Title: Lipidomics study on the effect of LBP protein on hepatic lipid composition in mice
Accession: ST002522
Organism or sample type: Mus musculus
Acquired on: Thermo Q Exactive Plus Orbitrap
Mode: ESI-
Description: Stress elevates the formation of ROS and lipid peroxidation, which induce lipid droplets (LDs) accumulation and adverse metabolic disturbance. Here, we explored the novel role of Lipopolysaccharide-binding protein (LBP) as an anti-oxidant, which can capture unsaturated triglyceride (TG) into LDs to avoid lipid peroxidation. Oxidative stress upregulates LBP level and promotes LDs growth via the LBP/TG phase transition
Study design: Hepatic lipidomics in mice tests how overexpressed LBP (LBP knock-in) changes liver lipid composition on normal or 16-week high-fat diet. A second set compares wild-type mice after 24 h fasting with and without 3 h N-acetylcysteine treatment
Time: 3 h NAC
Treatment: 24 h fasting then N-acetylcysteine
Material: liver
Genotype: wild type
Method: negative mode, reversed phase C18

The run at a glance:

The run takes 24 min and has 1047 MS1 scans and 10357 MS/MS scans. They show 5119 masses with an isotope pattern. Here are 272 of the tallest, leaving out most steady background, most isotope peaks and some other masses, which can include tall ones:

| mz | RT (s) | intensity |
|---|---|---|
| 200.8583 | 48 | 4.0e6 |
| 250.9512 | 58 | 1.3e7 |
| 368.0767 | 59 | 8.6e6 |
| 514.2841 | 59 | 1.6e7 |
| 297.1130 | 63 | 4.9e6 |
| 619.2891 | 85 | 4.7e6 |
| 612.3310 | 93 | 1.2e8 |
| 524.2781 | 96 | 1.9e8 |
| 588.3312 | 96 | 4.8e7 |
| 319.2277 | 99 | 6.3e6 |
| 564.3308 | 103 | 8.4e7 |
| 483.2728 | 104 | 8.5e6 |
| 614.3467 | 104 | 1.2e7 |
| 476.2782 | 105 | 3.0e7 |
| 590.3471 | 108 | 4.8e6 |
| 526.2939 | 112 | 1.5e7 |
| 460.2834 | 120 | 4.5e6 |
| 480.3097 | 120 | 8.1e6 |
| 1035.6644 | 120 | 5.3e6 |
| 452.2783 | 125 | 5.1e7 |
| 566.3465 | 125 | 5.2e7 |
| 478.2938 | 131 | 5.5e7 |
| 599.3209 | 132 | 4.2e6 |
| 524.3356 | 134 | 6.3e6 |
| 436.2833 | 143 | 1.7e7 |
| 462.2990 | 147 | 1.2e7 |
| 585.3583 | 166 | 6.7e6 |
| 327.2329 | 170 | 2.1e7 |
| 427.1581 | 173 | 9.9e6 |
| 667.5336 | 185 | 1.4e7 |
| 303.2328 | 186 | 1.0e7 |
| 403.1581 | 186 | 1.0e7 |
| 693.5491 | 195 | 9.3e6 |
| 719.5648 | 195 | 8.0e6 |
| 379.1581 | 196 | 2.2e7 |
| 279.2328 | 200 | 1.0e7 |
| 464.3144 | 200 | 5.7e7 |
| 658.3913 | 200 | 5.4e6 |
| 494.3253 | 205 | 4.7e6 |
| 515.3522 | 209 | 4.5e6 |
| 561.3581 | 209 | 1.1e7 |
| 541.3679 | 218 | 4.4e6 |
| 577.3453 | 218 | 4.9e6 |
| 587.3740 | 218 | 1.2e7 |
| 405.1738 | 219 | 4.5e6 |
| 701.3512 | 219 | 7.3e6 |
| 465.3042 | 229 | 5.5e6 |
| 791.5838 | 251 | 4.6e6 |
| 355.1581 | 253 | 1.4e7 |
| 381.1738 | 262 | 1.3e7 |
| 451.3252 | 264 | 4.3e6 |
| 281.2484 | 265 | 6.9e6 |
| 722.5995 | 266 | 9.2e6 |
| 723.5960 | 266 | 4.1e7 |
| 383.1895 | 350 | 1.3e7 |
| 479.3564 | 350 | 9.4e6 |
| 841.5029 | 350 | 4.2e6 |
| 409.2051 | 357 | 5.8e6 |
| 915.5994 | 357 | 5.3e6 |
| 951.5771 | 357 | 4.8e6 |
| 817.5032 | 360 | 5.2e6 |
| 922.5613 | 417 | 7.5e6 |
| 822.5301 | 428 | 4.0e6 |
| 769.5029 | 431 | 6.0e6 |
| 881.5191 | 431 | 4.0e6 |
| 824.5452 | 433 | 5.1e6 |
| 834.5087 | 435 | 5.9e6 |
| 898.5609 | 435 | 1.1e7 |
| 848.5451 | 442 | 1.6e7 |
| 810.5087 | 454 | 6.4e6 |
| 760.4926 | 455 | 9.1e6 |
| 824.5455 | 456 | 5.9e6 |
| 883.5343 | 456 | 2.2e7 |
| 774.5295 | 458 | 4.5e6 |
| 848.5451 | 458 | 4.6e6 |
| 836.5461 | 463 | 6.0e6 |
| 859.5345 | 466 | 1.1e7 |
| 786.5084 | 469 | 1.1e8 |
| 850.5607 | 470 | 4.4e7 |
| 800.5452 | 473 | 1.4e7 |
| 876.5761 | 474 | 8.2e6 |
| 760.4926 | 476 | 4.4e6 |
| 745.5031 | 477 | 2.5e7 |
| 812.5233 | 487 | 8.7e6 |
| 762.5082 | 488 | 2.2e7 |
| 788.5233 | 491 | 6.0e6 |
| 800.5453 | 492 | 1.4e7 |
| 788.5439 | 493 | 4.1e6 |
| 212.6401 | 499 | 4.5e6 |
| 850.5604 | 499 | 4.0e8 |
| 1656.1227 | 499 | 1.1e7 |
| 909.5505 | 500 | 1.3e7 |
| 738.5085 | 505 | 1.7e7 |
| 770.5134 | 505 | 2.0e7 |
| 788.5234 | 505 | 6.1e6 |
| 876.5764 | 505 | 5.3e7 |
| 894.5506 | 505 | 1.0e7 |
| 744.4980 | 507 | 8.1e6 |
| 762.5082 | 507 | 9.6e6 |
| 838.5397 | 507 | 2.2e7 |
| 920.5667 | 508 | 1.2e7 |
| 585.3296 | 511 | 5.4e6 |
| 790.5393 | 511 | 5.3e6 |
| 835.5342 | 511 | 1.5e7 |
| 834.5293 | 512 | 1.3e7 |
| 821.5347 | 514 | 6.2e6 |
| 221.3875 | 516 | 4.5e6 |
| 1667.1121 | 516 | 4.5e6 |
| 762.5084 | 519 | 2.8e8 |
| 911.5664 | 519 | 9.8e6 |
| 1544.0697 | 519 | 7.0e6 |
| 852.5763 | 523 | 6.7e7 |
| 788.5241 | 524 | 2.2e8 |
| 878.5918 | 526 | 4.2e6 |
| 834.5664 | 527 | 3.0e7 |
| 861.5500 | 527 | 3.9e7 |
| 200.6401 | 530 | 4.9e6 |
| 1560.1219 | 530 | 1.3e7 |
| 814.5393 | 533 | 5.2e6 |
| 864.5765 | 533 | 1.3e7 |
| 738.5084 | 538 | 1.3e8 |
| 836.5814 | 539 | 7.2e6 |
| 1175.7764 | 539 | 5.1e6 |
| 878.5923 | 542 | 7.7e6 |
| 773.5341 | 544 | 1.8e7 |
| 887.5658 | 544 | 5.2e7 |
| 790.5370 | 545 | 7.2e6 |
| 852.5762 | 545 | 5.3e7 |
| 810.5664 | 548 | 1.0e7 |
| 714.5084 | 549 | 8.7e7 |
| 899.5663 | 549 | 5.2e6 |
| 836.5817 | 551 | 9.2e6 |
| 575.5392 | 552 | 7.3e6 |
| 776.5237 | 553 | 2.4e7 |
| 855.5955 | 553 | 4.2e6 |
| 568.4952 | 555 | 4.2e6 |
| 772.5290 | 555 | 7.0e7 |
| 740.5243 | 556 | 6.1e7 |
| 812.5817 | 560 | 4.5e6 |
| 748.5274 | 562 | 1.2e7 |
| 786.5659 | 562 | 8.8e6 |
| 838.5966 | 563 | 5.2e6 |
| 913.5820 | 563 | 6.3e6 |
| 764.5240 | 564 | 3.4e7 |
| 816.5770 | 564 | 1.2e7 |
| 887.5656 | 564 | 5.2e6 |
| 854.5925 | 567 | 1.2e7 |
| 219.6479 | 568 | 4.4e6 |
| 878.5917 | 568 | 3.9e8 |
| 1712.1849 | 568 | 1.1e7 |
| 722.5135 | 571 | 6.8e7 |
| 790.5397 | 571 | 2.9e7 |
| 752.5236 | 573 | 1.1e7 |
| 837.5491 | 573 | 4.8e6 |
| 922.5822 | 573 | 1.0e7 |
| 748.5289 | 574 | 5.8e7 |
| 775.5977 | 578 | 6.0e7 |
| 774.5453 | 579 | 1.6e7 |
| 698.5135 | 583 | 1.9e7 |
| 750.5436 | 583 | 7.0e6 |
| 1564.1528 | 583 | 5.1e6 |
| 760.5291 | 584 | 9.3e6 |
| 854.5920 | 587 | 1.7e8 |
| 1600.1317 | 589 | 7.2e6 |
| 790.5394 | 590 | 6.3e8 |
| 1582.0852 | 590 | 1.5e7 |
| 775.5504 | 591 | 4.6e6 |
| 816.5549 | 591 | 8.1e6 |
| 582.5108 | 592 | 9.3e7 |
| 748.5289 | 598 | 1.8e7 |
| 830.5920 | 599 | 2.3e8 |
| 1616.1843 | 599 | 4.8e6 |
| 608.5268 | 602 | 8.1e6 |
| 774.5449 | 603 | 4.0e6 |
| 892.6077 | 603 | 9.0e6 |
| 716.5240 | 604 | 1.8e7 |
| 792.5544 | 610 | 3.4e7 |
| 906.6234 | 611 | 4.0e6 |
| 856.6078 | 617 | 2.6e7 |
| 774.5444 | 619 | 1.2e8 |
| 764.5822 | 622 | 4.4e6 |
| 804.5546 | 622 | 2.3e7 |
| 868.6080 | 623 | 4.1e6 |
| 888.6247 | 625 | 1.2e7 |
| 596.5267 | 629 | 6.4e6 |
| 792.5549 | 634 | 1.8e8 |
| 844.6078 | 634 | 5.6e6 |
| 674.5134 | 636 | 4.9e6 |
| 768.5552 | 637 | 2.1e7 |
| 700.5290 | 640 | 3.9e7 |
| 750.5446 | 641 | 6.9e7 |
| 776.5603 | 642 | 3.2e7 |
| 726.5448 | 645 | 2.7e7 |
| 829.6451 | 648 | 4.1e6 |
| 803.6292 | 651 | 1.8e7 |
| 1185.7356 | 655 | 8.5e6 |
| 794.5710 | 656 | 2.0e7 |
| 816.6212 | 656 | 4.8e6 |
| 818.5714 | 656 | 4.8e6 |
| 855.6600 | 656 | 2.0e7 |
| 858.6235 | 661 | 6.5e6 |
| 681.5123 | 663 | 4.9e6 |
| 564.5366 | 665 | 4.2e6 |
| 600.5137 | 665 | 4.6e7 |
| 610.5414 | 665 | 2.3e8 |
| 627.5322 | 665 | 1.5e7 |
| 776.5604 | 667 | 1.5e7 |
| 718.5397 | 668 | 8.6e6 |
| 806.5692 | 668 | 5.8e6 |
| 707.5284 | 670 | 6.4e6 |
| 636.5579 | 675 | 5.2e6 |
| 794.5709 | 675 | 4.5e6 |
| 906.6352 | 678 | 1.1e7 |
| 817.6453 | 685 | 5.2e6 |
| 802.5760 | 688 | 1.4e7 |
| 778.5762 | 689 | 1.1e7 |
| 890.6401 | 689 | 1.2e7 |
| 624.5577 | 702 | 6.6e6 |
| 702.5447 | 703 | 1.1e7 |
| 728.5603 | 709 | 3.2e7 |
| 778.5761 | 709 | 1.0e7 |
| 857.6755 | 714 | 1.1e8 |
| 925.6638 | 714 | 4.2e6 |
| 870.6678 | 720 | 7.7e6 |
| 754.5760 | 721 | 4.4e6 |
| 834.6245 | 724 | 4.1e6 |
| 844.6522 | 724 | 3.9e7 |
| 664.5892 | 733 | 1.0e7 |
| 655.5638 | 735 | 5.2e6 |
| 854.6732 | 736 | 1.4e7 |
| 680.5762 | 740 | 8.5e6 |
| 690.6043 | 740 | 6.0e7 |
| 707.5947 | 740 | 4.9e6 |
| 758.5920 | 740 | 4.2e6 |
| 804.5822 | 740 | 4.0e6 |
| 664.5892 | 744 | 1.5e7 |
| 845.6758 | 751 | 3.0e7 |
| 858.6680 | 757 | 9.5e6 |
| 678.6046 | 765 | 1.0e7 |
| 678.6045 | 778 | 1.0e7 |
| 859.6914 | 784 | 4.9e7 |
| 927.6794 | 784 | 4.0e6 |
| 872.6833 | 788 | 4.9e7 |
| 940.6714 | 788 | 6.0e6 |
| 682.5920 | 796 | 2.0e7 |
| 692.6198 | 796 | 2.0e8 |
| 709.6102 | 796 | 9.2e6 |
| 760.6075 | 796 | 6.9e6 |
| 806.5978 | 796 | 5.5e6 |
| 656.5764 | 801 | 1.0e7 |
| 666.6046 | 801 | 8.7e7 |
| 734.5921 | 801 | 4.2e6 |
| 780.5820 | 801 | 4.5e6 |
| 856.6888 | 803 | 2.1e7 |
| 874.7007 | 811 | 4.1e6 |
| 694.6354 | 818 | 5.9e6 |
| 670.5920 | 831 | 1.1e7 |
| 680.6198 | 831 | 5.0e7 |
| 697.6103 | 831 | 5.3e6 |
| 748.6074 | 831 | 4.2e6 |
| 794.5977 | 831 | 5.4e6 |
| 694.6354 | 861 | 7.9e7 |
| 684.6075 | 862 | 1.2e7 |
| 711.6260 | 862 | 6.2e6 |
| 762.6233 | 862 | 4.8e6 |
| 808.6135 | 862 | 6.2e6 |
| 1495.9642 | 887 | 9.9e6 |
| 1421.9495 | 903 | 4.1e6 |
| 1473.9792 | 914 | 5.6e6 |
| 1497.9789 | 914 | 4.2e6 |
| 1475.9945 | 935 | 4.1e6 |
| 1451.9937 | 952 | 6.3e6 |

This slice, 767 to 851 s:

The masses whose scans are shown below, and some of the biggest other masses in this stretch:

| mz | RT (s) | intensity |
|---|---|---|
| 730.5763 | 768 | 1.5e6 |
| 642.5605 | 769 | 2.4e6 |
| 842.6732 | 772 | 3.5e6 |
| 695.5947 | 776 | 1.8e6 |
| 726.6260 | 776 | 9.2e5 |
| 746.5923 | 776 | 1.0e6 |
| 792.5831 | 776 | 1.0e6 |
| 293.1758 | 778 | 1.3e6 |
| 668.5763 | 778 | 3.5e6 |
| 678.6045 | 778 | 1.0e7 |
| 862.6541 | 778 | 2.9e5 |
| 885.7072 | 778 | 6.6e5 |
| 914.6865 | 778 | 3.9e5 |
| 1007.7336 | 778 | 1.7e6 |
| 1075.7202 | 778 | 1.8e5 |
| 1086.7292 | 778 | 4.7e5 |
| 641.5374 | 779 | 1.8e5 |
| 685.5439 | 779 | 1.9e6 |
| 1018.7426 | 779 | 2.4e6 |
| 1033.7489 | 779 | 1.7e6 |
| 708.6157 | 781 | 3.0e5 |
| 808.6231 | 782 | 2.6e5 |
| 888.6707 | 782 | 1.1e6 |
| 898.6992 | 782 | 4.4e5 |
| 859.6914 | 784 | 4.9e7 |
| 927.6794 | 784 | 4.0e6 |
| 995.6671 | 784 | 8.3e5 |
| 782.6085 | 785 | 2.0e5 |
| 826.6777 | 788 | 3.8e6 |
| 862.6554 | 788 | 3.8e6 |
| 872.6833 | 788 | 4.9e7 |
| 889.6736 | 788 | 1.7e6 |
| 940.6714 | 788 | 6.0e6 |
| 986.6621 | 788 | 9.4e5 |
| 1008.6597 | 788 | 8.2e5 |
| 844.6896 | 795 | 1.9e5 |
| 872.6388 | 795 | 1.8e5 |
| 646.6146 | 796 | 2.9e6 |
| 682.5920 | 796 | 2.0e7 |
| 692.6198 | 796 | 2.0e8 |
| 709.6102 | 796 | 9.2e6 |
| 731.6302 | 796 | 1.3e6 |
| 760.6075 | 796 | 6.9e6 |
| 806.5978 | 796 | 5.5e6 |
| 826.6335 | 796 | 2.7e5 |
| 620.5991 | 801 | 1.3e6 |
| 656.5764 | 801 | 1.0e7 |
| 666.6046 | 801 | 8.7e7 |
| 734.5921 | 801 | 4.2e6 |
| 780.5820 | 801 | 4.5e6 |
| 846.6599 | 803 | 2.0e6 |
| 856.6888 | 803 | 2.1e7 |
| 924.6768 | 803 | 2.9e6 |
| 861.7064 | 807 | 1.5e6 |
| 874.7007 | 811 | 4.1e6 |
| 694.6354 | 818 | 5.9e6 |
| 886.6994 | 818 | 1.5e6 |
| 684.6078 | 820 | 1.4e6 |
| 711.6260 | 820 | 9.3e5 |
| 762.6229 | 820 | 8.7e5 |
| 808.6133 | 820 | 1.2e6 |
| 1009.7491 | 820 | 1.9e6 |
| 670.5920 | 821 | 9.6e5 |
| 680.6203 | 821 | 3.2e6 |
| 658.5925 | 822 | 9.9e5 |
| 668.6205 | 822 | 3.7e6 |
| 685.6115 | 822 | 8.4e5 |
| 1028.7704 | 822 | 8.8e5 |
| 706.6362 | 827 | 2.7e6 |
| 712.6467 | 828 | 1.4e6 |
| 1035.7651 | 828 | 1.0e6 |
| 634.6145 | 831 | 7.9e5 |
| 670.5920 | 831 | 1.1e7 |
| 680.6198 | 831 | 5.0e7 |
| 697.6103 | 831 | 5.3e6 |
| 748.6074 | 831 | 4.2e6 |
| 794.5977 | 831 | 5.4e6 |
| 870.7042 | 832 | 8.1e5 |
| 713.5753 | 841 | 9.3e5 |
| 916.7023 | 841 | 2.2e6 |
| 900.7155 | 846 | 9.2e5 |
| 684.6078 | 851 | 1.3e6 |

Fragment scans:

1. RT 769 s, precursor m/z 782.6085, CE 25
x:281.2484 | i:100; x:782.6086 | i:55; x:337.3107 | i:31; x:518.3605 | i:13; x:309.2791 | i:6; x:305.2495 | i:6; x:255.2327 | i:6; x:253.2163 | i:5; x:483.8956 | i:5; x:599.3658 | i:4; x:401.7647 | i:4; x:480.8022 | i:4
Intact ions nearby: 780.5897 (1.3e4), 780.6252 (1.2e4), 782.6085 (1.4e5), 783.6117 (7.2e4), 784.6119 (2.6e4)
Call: C45H85NO7P-; most likely C45H86NO7P as [M-H]-. No structure assigned. Estimated probability 0.96. Class: Glycerophospholipids.
Peak formulas, by exact mass: 782.6086 C45H85NO7P- (precursor); 518.3605 C27H53NO6P-; 337.3107 C22H41O2-; 309.2791 C20H37O2-; 281.2484 C18H33O2-; 255.2327 C16H31O2-; 253.2163 C16H29O2-

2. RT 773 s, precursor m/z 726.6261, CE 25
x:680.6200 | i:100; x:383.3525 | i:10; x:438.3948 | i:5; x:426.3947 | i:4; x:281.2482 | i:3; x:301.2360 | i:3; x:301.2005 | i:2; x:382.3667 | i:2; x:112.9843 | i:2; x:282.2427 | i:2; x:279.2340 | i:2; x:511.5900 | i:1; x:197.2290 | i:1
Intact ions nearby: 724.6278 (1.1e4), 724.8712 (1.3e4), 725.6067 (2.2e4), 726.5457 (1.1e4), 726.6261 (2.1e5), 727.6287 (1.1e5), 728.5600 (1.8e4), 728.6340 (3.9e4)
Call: Ion formula C43H84NO7-; adduct and structure open. Estimated probability 1.00. Class: Sphingolipids.
Peak formulas, by exact mass: 680.6200 C42H82NO5- (CH2O2 lost); 438.3948 C27H52NO3-; 426.3947 C26H52NO3-; 383.3525 C24H47O3-

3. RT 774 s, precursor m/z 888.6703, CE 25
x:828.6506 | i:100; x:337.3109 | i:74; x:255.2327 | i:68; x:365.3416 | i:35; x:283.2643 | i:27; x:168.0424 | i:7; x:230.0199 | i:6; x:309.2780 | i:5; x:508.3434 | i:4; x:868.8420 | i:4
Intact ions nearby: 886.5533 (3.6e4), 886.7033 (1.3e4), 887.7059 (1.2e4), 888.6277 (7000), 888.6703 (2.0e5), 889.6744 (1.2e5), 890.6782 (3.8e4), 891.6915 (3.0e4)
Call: Lipid: PC 40:1 (C48H94NO8P, [M+HCOO]-).
Peak formulas, by exact mass: 365.3416 C24H45O2-; 337.3109 C22H41O2-; 283.2643 C18H35O2-; 255.2327 C16H31O2-; 168.0424 C4H11NO4P-

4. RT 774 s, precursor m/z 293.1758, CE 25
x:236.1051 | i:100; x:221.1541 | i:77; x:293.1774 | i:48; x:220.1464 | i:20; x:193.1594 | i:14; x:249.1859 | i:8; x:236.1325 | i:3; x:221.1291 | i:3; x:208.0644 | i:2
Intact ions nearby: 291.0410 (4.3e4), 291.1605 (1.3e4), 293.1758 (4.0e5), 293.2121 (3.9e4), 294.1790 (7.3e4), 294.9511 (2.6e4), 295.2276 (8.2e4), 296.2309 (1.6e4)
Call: Ion formula C17H25O4-; adduct and structure open. Estimated probability 1.00.
Peak formulas, by exact mass: 293.1774 C17H25O4- (precursor); 249.1859 C16H25O2- (CO2 lost); 236.1051 C13H16O4-•; 221.1541 C14H21O2- (C3H4O2 lost); 220.1464 C14H20O2-•; 193.1594 C13H21O-

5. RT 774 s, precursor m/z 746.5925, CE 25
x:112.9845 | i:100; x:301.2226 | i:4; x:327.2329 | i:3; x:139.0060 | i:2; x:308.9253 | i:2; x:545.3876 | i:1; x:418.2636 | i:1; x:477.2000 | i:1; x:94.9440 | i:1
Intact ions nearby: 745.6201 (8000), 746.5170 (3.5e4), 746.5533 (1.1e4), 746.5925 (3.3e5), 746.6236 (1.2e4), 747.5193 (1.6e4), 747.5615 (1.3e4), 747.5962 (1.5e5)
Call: Ion formula C43H81NNaO7-; adduct and structure open. Another ion of the same compound would help confirm this. Estimated probability 0.98.
Peak formulas, by exact mass: 112.9845 C2H2NaO4-

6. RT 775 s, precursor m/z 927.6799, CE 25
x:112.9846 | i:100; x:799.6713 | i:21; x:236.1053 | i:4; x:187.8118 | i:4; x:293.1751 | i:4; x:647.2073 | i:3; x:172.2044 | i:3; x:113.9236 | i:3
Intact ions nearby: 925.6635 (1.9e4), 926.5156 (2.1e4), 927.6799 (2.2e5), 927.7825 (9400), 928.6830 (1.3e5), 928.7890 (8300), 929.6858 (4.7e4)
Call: Ion formula C49H97N2NaO10P-; adduct and structure open. Another ion of the same compound would help confirm this. Estimated probability 0.97.
Peak formulas, by exact mass: 799.6713 C46H92N2O6P-; 112.9846 C2H2NaO4-

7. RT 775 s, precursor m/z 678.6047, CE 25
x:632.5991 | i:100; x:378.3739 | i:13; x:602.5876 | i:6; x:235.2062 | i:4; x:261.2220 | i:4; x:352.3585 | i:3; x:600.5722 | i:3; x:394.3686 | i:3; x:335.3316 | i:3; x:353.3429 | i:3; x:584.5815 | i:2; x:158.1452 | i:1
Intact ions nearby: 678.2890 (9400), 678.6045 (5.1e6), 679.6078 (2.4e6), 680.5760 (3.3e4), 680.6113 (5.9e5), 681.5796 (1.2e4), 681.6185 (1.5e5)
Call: Ion formula C42H80NO5-; adduct and structure open. Estimated probability 1.00.
Peak formulas, by exact mass: 632.5991 C41H78NO3- (CH2O2 lost); 602.5876 C40H76NO2- (C2H4O3 lost); 378.3739 C25H48NO-; 235.2062 C16H27O-

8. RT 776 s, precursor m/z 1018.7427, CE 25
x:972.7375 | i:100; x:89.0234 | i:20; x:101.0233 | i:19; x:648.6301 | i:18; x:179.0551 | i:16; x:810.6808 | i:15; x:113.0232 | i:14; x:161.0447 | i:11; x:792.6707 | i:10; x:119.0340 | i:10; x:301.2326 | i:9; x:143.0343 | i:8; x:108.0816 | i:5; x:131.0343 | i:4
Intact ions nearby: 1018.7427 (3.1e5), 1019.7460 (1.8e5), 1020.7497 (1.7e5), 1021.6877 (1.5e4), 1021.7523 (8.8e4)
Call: Ion formula C55H104NO15-; adduct and structure open. Estimated probability 0.99. Class: Sphingolipids.
Peak formulas, by exact mass: 972.7375 C54H102NO13- (CH2O2 lost); 810.6808 C48H92NO8-; 792.6707 C48H90NO7-; 648.6301 C42H82NO3-; 179.0551 C6H11O6-; 161.0447 C6H9O5-; 143.0343 C6H7O4-; 131.0343 C5H7O4-; 119.0340 C4H7O4-; 108.0816 C7H10N-; 89.0234 C3H5O3-

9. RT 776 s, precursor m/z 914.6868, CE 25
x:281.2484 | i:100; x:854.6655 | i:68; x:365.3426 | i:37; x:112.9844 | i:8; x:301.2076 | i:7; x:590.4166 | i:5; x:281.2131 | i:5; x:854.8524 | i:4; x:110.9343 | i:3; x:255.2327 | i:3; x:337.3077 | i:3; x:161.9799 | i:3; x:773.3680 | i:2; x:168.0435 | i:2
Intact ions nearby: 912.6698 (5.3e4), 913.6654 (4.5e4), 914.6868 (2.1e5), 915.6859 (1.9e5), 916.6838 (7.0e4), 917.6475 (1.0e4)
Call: PC 18:1_24:1, C50H96NO8P, [M+HCOO]-; phosphatidylcholine by its class-specific fragments.
Peak formulas, by exact mass: 854.6655 C49H93NO8P- (C2H4O2 lost); 365.3426 C24H45O2-; 281.2484 C18H33O2-

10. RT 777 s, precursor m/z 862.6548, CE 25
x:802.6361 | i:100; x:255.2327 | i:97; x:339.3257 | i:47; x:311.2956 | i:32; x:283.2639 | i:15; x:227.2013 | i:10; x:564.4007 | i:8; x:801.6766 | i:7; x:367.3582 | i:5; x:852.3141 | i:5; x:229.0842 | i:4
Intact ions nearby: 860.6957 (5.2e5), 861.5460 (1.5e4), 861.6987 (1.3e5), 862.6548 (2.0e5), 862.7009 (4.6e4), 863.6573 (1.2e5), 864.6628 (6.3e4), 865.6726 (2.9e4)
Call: Level 3: PC 16:0_22:0 | C46H92NO8P | [M+HCOO]-. The spectrum gives chain length, not branching or attachment site.
Peak formulas, by exact mass: 367.3582 C24H47O2-; 339.3257 C22H43O2-; 311.2956 C20H39O2-; 283.2639 C18H35O2-; 255.2327 C16H31O2-; 229.0842 C7H18O6P-; 227.2013 C14H27O2-

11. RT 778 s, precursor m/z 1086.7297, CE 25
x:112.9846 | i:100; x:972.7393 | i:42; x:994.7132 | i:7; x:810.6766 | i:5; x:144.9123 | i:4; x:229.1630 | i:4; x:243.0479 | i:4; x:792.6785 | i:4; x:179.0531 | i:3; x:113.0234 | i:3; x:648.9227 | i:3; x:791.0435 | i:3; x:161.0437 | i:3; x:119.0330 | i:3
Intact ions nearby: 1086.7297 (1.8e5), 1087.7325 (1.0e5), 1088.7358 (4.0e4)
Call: Ion formula C56H105NNaO17-; adduct and structure open. Another ion of the same compound would help confirm this. Estimated probability 0.94.
Peak formulas, by exact mass: 112.9846 C2H2NaO4-

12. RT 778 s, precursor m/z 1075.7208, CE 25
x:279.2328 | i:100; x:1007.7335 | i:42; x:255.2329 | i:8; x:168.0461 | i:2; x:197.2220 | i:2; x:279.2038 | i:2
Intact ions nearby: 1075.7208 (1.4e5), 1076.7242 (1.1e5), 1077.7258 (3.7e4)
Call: Ion formula probably C59H105NaO13P-. Another ion of the same compound would help confirm this. Estimated probability 0.53.
Peak formulas, by exact mass: 1007.7335 C58H104O11P- (CHNaO2 lost); 279.2328 C18H31O2-; 255.2329 C16H31O2-

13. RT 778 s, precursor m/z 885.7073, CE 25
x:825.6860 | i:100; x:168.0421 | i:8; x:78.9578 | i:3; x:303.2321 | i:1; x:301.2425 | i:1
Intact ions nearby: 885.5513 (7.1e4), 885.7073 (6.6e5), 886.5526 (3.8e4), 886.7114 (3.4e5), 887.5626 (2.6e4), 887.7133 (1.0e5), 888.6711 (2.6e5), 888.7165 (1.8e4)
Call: SM 44:2;O2, C49H97N2O6P, [M+HCOO]-; sphingomyelin by its class-specific fragments.
Peak formulas, by exact mass: 825.6860 C48H94N2O6P- (C2H4O2 lost); 168.0421 C4H11NO4P-

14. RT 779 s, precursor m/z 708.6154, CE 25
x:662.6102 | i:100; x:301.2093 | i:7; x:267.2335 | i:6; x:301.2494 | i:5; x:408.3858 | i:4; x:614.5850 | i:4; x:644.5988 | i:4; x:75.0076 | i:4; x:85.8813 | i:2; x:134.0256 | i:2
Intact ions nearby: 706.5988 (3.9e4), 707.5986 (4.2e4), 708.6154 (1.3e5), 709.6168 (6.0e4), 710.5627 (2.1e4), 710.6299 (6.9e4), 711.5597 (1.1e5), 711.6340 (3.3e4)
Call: Ion formula C43H82NO6-; adduct and structure open. Estimated probability 0.99. Class: Sphingolipids.
Peak formulas, by exact mass: 662.6102 C42H80NO4- (CH2O2 lost); 267.2335 C17H31O2-

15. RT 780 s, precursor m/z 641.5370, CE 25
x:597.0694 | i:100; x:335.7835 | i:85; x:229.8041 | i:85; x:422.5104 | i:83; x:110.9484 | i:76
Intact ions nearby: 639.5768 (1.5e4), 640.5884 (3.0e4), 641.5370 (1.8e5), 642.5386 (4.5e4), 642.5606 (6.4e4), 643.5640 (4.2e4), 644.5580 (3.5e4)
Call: Likely inorganic or metal-containing ion. Estimated probability 0.65.

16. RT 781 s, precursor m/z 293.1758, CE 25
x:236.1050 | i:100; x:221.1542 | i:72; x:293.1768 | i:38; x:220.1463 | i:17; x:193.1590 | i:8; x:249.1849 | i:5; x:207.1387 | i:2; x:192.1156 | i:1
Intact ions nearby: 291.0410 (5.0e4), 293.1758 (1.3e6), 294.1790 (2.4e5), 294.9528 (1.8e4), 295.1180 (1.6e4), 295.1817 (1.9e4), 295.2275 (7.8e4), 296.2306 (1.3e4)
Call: Ion formula C17H25O4-; adduct and structure open. Estimated probability 1.00.
Peak formulas, by exact mass: 293.1768 C17H25O4- (precursor); 249.1849 C16H25O2- (CO2 lost); 236.1050 C13H16O4-•; 221.1542 C14H21O2- (C3H4O2 lost); 220.1463 C14H20O2-•; 193.1590 C13H21O-

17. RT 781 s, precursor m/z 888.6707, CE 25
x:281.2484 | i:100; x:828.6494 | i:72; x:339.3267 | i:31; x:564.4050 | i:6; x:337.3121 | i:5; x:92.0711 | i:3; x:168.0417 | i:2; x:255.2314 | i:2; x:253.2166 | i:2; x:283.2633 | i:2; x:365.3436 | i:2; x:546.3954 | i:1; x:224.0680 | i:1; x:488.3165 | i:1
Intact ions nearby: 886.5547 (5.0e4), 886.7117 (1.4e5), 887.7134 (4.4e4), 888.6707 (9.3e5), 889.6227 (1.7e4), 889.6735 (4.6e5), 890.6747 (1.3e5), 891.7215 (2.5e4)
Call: phosphatidylcholine; PC 18:1_22:0; C48H94NO8P; [M+HCOO]-. Chain lengths come from the fragments; sn-positions and double-bond positions are open.
Peak formulas, by exact mass: 828.6494 C47H91NO8P- (C2H4O2 lost); 339.3267 C22H43O2-; 281.2484 C18H33O2-

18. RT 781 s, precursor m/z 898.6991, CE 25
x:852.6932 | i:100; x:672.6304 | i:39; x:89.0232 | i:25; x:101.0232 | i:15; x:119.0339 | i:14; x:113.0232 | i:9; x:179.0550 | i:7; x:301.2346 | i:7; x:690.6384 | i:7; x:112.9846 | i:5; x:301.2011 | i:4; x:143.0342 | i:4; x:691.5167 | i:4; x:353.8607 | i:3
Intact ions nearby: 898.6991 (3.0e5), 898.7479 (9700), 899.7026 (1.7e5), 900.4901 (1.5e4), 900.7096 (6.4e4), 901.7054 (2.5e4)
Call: Ion formula C51H96NO11-; adduct and structure open. Estimated probability 0.97. Class: Sphingolipids.
Peak formulas, by exact mass: 852.6932 C50H94NO9- (CH2O2 lost); 690.6384 C44H84NO4-; 672.6304 C44H82NO3-; 301.2011 C16H29O5-; 179.0550 C6H11O6-; 143.0342 C6H7O4-

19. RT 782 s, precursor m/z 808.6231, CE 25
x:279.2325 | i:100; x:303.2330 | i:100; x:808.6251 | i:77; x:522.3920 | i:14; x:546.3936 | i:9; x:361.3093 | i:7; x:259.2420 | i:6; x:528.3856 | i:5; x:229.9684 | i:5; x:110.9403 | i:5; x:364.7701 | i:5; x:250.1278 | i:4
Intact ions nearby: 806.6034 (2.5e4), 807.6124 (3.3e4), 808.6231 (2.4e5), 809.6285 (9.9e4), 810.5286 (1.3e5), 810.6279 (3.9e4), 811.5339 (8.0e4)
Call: C47H87NO7P-; most likely C47H88NO7P as [M-H]-. No structure assigned. Estimated probability 0.95. Class: Glycerophospholipids.
Peak formulas, by exact mass: 808.6251 C47H87NO7P- (precursor); 546.3936 C29H57NO6P-; 522.3920 C27H57NO6P-; 303.2330 C20H31O2-; 279.2325 C18H31O2-; 259.2420 C19H31-

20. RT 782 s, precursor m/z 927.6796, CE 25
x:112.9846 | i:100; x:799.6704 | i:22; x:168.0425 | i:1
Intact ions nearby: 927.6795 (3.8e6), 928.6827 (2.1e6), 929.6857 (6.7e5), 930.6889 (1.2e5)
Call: Ion formula C49H97N2NaO10P-; adduct and structure open. Another ion of the same compound would help confirm this. Estimated probability 0.97.
Peak formulas, by exact mass: 799.6704 C46H92N2O6P-; 112.9846 C2H2NaO4-

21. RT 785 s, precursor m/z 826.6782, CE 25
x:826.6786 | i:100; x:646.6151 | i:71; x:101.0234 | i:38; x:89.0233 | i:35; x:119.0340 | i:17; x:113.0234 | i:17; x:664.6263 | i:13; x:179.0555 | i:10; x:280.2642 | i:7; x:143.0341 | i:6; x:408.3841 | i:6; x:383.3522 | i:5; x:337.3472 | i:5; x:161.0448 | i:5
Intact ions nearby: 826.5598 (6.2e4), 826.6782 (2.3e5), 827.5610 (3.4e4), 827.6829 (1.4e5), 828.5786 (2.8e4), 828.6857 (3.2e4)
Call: C48H92NO9-; most likely C48H93NO9 as [M-H]-. No structure assigned. Estimated probability 0.98. Class: Sphingolipids.
Peak formulas, by exact mass: 826.6786 C48H92NO9- (precursor); 646.6151 C42H80NO3-; 408.3841 C26H50NO2-; 383.3522 C24H47O3-; 337.3472 C23H45O-; 280.2642 C18H34NO-; 179.0555 C6H11O6-; 161.0448 C6H9O5-; 143.0341 C6H7O4-; 119.0340 C4H7O4-; 113.0234 C5H5O3-; 101.0234 C4H5O3-

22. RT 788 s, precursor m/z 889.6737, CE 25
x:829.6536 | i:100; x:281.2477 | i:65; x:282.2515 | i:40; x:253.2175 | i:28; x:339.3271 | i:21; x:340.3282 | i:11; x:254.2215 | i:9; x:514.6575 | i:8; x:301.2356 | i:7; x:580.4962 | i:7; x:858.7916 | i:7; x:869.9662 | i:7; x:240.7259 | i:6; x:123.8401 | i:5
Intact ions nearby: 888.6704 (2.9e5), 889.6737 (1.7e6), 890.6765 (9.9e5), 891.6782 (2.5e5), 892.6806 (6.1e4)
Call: Elutes with scan 21, and the two masses fit one molecule, C48H93NO9, as [M-H]- there and [M+NO3]- here. Going by this scan only: Likely the lipid PC 40:1 (C48H94NO8P, [M+HCOO]-). The selected precursor is its M+1 isotope peak. Estimated probability 0.74.

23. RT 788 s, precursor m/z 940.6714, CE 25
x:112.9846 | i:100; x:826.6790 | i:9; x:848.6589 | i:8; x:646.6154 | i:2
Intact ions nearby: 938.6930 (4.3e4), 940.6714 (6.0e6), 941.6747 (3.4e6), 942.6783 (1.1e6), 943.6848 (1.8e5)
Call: Appears at about the same time as scan 21, and together they fit one molecule, C48H93NO9, as [M-H]- there and [M+CF3COO]- here. Going by this scan only: Ion formula C50H95NNaO13-; adduct and structure open. Another ion of the same compound would help confirm this. Estimated probability 0.91.
Peak formulas, by exact mass: 826.6790 C48H92NO9-; 112.9846 C2H2NaO4-

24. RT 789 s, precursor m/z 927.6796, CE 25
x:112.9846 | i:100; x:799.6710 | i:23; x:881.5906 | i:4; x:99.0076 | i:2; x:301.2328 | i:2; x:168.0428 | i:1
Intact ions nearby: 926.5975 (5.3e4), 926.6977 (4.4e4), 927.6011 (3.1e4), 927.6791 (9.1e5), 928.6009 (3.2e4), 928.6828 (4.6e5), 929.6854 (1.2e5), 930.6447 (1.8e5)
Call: Ion formula C49H97N2NaO10P-; adduct and structure open. Another ion of the same compound would help confirm this. Estimated probability 0.97.
Peak formulas, by exact mass: 799.6710 C46H92N2O6P-; 112.9846 C2H2NaO4-

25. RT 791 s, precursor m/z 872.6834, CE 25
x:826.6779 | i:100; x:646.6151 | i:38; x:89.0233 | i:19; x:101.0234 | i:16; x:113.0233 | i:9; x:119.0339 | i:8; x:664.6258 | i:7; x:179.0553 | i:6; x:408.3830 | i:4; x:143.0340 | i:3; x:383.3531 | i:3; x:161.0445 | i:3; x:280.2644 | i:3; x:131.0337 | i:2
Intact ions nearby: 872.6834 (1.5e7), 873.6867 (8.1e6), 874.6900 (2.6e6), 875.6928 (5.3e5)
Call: Appears at about the same time as scan 21, and together they fit one molecule, C48H93NO9, as [M-H]- there and [M+HCOO]- here. The ion is then C49H94NO11-.
Peak formulas, by exact mass: 826.6779 C48H92NO9- (CH2O2 lost); 664.6258 C42H82NO4-; 646.6151 C42H80NO3-; 179.0553 C6H11O6-; 119.0339 C4H7O4-; 101.0234 C4H5O3-

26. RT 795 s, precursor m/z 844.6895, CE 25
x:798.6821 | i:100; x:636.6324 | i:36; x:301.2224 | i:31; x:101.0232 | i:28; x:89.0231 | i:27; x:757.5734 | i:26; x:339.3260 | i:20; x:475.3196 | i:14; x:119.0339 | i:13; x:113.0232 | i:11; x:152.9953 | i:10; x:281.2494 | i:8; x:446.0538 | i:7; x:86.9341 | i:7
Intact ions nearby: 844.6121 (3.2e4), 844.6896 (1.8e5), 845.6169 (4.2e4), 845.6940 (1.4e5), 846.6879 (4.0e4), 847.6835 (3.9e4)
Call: Ion formula C48H94NO10-; adduct and structure open.

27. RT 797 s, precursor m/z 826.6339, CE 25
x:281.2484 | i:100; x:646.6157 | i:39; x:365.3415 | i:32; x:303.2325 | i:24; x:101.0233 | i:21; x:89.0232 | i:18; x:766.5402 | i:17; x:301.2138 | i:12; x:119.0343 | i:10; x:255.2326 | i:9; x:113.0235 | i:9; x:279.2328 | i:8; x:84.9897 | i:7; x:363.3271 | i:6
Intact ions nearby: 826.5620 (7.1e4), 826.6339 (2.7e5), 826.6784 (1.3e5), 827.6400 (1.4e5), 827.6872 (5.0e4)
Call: Likely the lipid PE 42:2 (C47H90NO8P, [M-H]-). Estimated probability 0.74.
Peak formulas, by exact mass: 646.6157 C42H80NO3-; 365.3415 C24H45O2-; 363.3271 C24H43O2-; 303.2325 C20H31O2-; 281.2484 C18H33O2-; 279.2328 C18H31O2-; 255.2326 C16H31O2-; 119.0343 C4H7O4-; 113.0235 C5H5O3-

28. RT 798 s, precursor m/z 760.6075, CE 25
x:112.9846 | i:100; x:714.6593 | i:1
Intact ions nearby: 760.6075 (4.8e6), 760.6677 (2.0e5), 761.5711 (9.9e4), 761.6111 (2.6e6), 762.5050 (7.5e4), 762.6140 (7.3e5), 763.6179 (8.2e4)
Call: Lipid Cer 42:2;O2 (C42H81NO3, [M+CF3COO]-); chains and positions are not fixed. Another ion of the same compound would help confirm this. Estimated probability 0.91.
Peak formulas, by exact mass: 112.9846 C2F3O2-

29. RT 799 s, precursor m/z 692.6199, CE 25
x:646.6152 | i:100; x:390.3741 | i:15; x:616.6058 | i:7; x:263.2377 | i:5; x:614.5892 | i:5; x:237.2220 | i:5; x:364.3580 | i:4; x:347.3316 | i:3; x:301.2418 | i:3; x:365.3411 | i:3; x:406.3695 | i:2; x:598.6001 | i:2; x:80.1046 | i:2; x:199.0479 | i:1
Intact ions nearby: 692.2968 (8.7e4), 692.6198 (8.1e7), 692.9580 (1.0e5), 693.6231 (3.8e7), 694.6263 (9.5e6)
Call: Appears at about the same time as scan 28, and together they fit one molecule, C42H81NO3, as [M+CF3COO]- there and [M+HCOO]- here. So this ion is probably C43H82NO5-.
Peak formulas, by exact mass: 646.6152 C42H80NO3- (CH2O2 lost); 614.5892 C41H76NO2- (C2H6O3 lost); 390.3741 C26H48NO-; 263.2377 C18H31O-; 237.2220 C16H29O-

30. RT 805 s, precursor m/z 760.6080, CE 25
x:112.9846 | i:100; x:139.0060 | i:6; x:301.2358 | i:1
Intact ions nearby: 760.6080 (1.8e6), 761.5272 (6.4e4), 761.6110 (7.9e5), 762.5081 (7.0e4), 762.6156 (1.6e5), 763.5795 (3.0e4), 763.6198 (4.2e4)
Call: Lipid Cer 42:2;O2 (C42H81NO3, [M+CF3COO]-); chains and positions are not fixed. Another ion of the same compound would help confirm this. Estimated probability 0.90.
Peak formulas, by exact mass: 112.9846 C2F3O2-

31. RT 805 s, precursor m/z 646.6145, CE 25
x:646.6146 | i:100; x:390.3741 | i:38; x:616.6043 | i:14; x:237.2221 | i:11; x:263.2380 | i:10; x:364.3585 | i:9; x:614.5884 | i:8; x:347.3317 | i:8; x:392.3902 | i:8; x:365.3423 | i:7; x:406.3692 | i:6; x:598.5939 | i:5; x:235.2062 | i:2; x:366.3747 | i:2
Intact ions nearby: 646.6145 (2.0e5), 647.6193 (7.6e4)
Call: Elutes with scan 28, and the two masses fit one molecule, C42H81NO3, as [M+CF3COO]- there and [M-H]- here. The ion is then C42H80NO3-.
Peak formulas, by exact mass: 646.6146 C42H80NO3- (precursor); 616.6043 C41H78NO2- (CH2O lost); 614.5884 C41H76NO2- (CH4O lost); 598.5939 C41H76NO- (CH4O2 lost); 406.3692 C26H48NO2-; 392.3902 C26H50NO-; 390.3741 C26H48NO-; 366.3747 C24H48NO-; 365.3423 C24H45O2-; 364.3585 C24H46NO-; 347.3317 C24H43O-; 263.2380 C18H31O-; 237.2221 C16H29O-; 235.2062 C16H27O-

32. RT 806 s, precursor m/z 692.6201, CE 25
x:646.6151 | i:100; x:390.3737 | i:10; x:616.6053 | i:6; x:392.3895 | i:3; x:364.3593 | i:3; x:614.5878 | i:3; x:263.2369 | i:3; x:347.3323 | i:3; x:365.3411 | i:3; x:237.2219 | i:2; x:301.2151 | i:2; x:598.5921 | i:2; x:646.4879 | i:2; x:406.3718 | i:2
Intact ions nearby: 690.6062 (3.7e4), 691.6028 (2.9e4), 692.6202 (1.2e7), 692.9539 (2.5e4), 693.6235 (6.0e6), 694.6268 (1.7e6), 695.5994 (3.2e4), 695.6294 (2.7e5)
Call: Elutes with scan 28, and together they fit one molecule, C42H81NO3, as [M+CF3COO]- there and [M+HCOO]- here. So this ion is probably C43H82NO5-.
Peak formulas, by exact mass: 646.6151 C42H80NO3- (CH2O2 lost); 390.3737 C26H48NO-

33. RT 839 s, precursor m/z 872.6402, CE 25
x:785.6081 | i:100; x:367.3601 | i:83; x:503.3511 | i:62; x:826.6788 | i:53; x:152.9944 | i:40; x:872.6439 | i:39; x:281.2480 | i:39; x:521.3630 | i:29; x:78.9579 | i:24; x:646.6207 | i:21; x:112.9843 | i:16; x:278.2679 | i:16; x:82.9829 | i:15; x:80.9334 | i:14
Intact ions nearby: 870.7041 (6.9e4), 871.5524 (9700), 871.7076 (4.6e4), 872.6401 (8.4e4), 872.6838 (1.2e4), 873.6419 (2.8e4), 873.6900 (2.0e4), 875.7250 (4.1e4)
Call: This mass peaks at the same time as that of scan 27, and the two masses fit one molecule, C47H90NO8P, as [M-H]- there and [M+HCOO]- here. The ion is then C48H91NO10P-.

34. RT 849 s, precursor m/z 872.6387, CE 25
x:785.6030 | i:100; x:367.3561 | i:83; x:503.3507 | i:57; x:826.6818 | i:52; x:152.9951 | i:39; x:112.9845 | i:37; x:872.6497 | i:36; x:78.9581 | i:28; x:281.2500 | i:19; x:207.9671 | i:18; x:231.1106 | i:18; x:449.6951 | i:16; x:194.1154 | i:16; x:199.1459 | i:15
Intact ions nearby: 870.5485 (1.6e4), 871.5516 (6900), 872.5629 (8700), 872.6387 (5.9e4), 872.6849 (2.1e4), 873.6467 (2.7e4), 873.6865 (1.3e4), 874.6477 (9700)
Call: This mass peaks at the same time as that of scan 27, and the two masses fit one molecule, C47H90NO8P, as [M-H]- there and [M+HCOO]- here. From this scan alone: [M-H]- of PS 18:1_24:0, C48H92NO10P (rule-based lipid annotation).
Peak formulas, by exact mass: 503.3507 C27H52O6P-; 152.9951 C3H6O5P-; 78.9581 O3P-

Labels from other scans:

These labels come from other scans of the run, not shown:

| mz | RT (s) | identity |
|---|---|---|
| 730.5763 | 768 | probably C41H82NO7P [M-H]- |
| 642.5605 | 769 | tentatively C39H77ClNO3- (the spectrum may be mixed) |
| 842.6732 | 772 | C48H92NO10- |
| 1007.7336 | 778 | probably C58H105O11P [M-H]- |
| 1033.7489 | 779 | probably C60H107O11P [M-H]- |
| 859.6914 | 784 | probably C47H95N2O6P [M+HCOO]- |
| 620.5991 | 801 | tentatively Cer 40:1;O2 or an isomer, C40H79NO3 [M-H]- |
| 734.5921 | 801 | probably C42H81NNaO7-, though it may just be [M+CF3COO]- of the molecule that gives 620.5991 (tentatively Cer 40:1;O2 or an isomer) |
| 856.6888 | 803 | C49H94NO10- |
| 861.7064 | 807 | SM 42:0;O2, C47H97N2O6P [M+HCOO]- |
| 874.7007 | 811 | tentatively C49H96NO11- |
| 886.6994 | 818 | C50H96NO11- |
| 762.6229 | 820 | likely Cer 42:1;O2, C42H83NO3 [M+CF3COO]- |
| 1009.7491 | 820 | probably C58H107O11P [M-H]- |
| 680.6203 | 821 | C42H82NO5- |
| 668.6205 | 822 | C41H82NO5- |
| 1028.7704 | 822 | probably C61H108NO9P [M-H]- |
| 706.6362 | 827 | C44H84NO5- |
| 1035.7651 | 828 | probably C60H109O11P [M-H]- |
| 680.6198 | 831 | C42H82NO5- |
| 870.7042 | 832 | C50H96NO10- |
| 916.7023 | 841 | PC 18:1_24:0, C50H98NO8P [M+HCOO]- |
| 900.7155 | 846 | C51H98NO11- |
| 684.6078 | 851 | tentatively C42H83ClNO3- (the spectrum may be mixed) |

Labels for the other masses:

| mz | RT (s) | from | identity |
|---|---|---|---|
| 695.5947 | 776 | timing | probably [M+NO3]- of the molecule that gives 678.6045 (C41H79NO3) |
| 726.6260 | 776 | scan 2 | C43H84NO7- |
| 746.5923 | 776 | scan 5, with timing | probably [M+HCOO+HCOONa]- of the molecule that gives 678.6045 (C41H79NO3) |
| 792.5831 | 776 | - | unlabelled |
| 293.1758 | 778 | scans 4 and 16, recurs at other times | C17H25O4- (perhaps background, or a peak's tail) |
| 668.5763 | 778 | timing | probably [M+Cl]- of the molecule that gives 678.6045 (C41H79NO3) |
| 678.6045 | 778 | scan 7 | C42H80NO5-, which with 668.5763, 695.5947 and 746.5923 fits [M+HCOO]- of C41H79NO3 |
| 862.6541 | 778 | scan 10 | PC 16:0_22:0, C46H92NO8P [M+HCOO]- |
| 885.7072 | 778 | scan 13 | SM 44:2;O2, C49H97N2O6P [M+HCOO]- |
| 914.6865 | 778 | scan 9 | PC 18:1_24:1, C50H96NO8P [M+HCOO]- |
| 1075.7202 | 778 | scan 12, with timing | probably [M-H+HCOONa]- of the molecule that gives 1007.7336 (C58H105O11P) |
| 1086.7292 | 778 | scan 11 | probably C56H105NNaO17- |
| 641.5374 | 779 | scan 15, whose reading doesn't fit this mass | unlabelled |
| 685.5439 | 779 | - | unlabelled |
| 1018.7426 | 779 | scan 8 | C55H104NO15- |
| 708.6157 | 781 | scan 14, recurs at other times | C43H82NO6- (perhaps background, or a peak's tail) |
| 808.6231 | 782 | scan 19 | probably C47H88NO7P [M-H]- |
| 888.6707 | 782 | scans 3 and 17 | PC 40:1, C48H94NO8P [M+HCOO]- |
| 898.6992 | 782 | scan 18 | C51H96NO11- |
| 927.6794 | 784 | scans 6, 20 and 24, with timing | probably [M+HCOO+HCOONa]- of the molecule that gives 859.6914 (C47H95N2O6P) |
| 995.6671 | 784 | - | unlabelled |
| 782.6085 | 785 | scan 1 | probably C45H86NO7P [M-H]- |
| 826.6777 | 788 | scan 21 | probably C48H93NO9 [M-H]- |
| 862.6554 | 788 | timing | probably [M+Cl]- of the molecule that gives 826.6777 (C48H93NO9) |
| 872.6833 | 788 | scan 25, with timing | probably [M+HCOO]- of the molecule that gives 826.6777 (C48H93NO9) |
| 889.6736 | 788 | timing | probably [M+NO3]- of the molecule that gives 826.6777 (C48H93NO9) |
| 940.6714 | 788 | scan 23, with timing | probably C50H95NNaO13-, though it may just be [M+CF3COO]- of the molecule that gives 826.6777 (C48H93NO9) |
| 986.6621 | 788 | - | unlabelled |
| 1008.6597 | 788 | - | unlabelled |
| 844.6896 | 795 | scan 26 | probably C48H94NO10- |
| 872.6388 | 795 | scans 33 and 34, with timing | PS 18:1_24:0, C48H92NO10P [M-H]-, though it may just be [M+HCOO]- of the molecule that gives 826.6335 (likely PE 42:2) |
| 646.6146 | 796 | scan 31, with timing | probably [M-H]- of the molecule that gives 760.6075 (likely Cer 42:2;O2) |
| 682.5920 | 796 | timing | probably [M+Cl]- of the molecule that gives 760.6075 (likely Cer 42:2;O2) |
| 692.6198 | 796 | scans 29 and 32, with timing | probably [M+HCOO]- of the molecule that gives 760.6075 (likely Cer 42:2;O2) |
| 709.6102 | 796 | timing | probably [M+NO3]- of the molecule that gives 760.6075 (likely Cer 42:2;O2) |
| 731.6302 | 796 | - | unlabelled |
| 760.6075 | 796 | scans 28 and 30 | likely Cer 42:2;O2, C42H81NO3 [M+CF3COO]- |
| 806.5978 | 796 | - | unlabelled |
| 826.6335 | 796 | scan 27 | likely PE 42:2, C47H90NO8P [M-H]- |
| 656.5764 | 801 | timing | probably [M+Cl]- of the molecule that gives 620.5991 (tentatively Cer 40:1;O2 or an isomer) |
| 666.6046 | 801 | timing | probably [M+HCOO]- of the molecule that gives 620.5991 (tentatively Cer 40:1;O2 or an isomer) |
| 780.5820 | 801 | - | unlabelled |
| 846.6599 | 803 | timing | probably [M+Cl]- of the molecule that gives 856.6888 (C48H93NO8) |
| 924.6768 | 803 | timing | probably [M+HCOO+HCOONa]- of the molecule that gives 856.6888 (C48H93NO8) |
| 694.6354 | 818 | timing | probably [M+HCOO]- of the molecule that gives 762.6229 (likely Cer 42:1;O2) |
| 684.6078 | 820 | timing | probably [M+Cl]- of the molecule that gives 762.6229 (likely Cer 42:1;O2) |
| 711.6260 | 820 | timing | probably [M+NO3]- of the molecule that gives 762.6229 (likely Cer 42:1;O2) |
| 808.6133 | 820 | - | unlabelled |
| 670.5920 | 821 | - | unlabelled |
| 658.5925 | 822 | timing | probably [M+Cl]- of the molecule that gives 668.6205 (C40H81NO3) |
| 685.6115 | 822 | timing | probably [M+NO3]- of the molecule that gives 668.6205 (C40H81NO3) |
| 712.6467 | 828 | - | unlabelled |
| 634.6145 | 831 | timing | probably [M-H]- of the molecule that gives 680.6198 (C41H81NO3) |
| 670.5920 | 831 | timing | probably [M+Cl]- of the molecule that gives 680.6198 (C41H81NO3) |
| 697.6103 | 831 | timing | probably [M+NO3]- of the molecule that gives 680.6198 (C41H81NO3) |
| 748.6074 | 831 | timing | probably [M+HCOO+HCOONa]- of the molecule that gives 680.6198 (C41H81NO3) |
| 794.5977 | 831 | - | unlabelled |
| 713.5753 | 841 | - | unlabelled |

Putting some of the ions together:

- At 778 s, 2 masses probably come from one molecule, C58H105O11P: 1007.7336 [M-H]- and 1075.7202 [M-H+HCOONa]-.
- At 778 s, 4 masses probably come from one molecule, C41H79NO3: 678.6045 [M+HCOO]-, 668.5763 [M+Cl]-, 695.5947 [M+NO3]- and 746.5923 [M+HCOO+HCOONa]-.
- At 784 s, 2 masses probably come from one molecule, C47H95N2O6P: 859.6914 [M+HCOO]- and 927.6794 [M+HCOO+HCOONa]-.
- At 788 s, 4 masses probably come from one molecule, C48H93NO9: 826.6777 [M-H]-, 872.6833 [M+HCOO]-, 862.6554 [M+Cl]- and 889.6736 [M+NO3]-.
- At 796 s, 5 masses probably come from one molecule, likely Cer 42:2;O2 (C42H81NO3): 760.6075 [M+CF3COO]-, 646.6146 [M-H]-, 692.6198 [M+HCOO]-, 682.5920 [M+Cl]- and 709.6102 [M+NO3]-.
- At 801 s, 3 masses probably come from one molecule, tentatively Cer 40:1;O2 or an isomer (C40H79NO3): 620.5991 [M-H]-, 666.6046 [M+HCOO]- and 656.5764 [M+Cl]-.
- At 803 s, 3 masses probably come from one molecule, C48H93NO8: 856.6888 [M+HCOO]-, 846.6599 [M+Cl]- and 924.6768 [M+HCOO+HCOONa]-.
- At 820 s, 4 masses probably come from one molecule, likely Cer 42:1;O2 (C42H83NO3): 762.6229 [M+CF3COO]-, 694.6354 [M+HCOO]-, 684.6078 [M+Cl]- and 711.6260 [M+NO3]-.
- At 822 s, 3 masses probably come from one molecule, C40H81NO3: 668.6205 [M+HCOO]-, 658.5925 [M+Cl]- and 685.6115 [M+NO3]-.
- At 831 s, 5 masses probably come from one molecule, C41H81NO3: 680.6198 [M+HCOO]-, 634.6145 [M-H]-, 670.5920 [M+Cl]-, 697.6103 [M+NO3]- and 748.6074 [M+HCOO+HCOONa]-.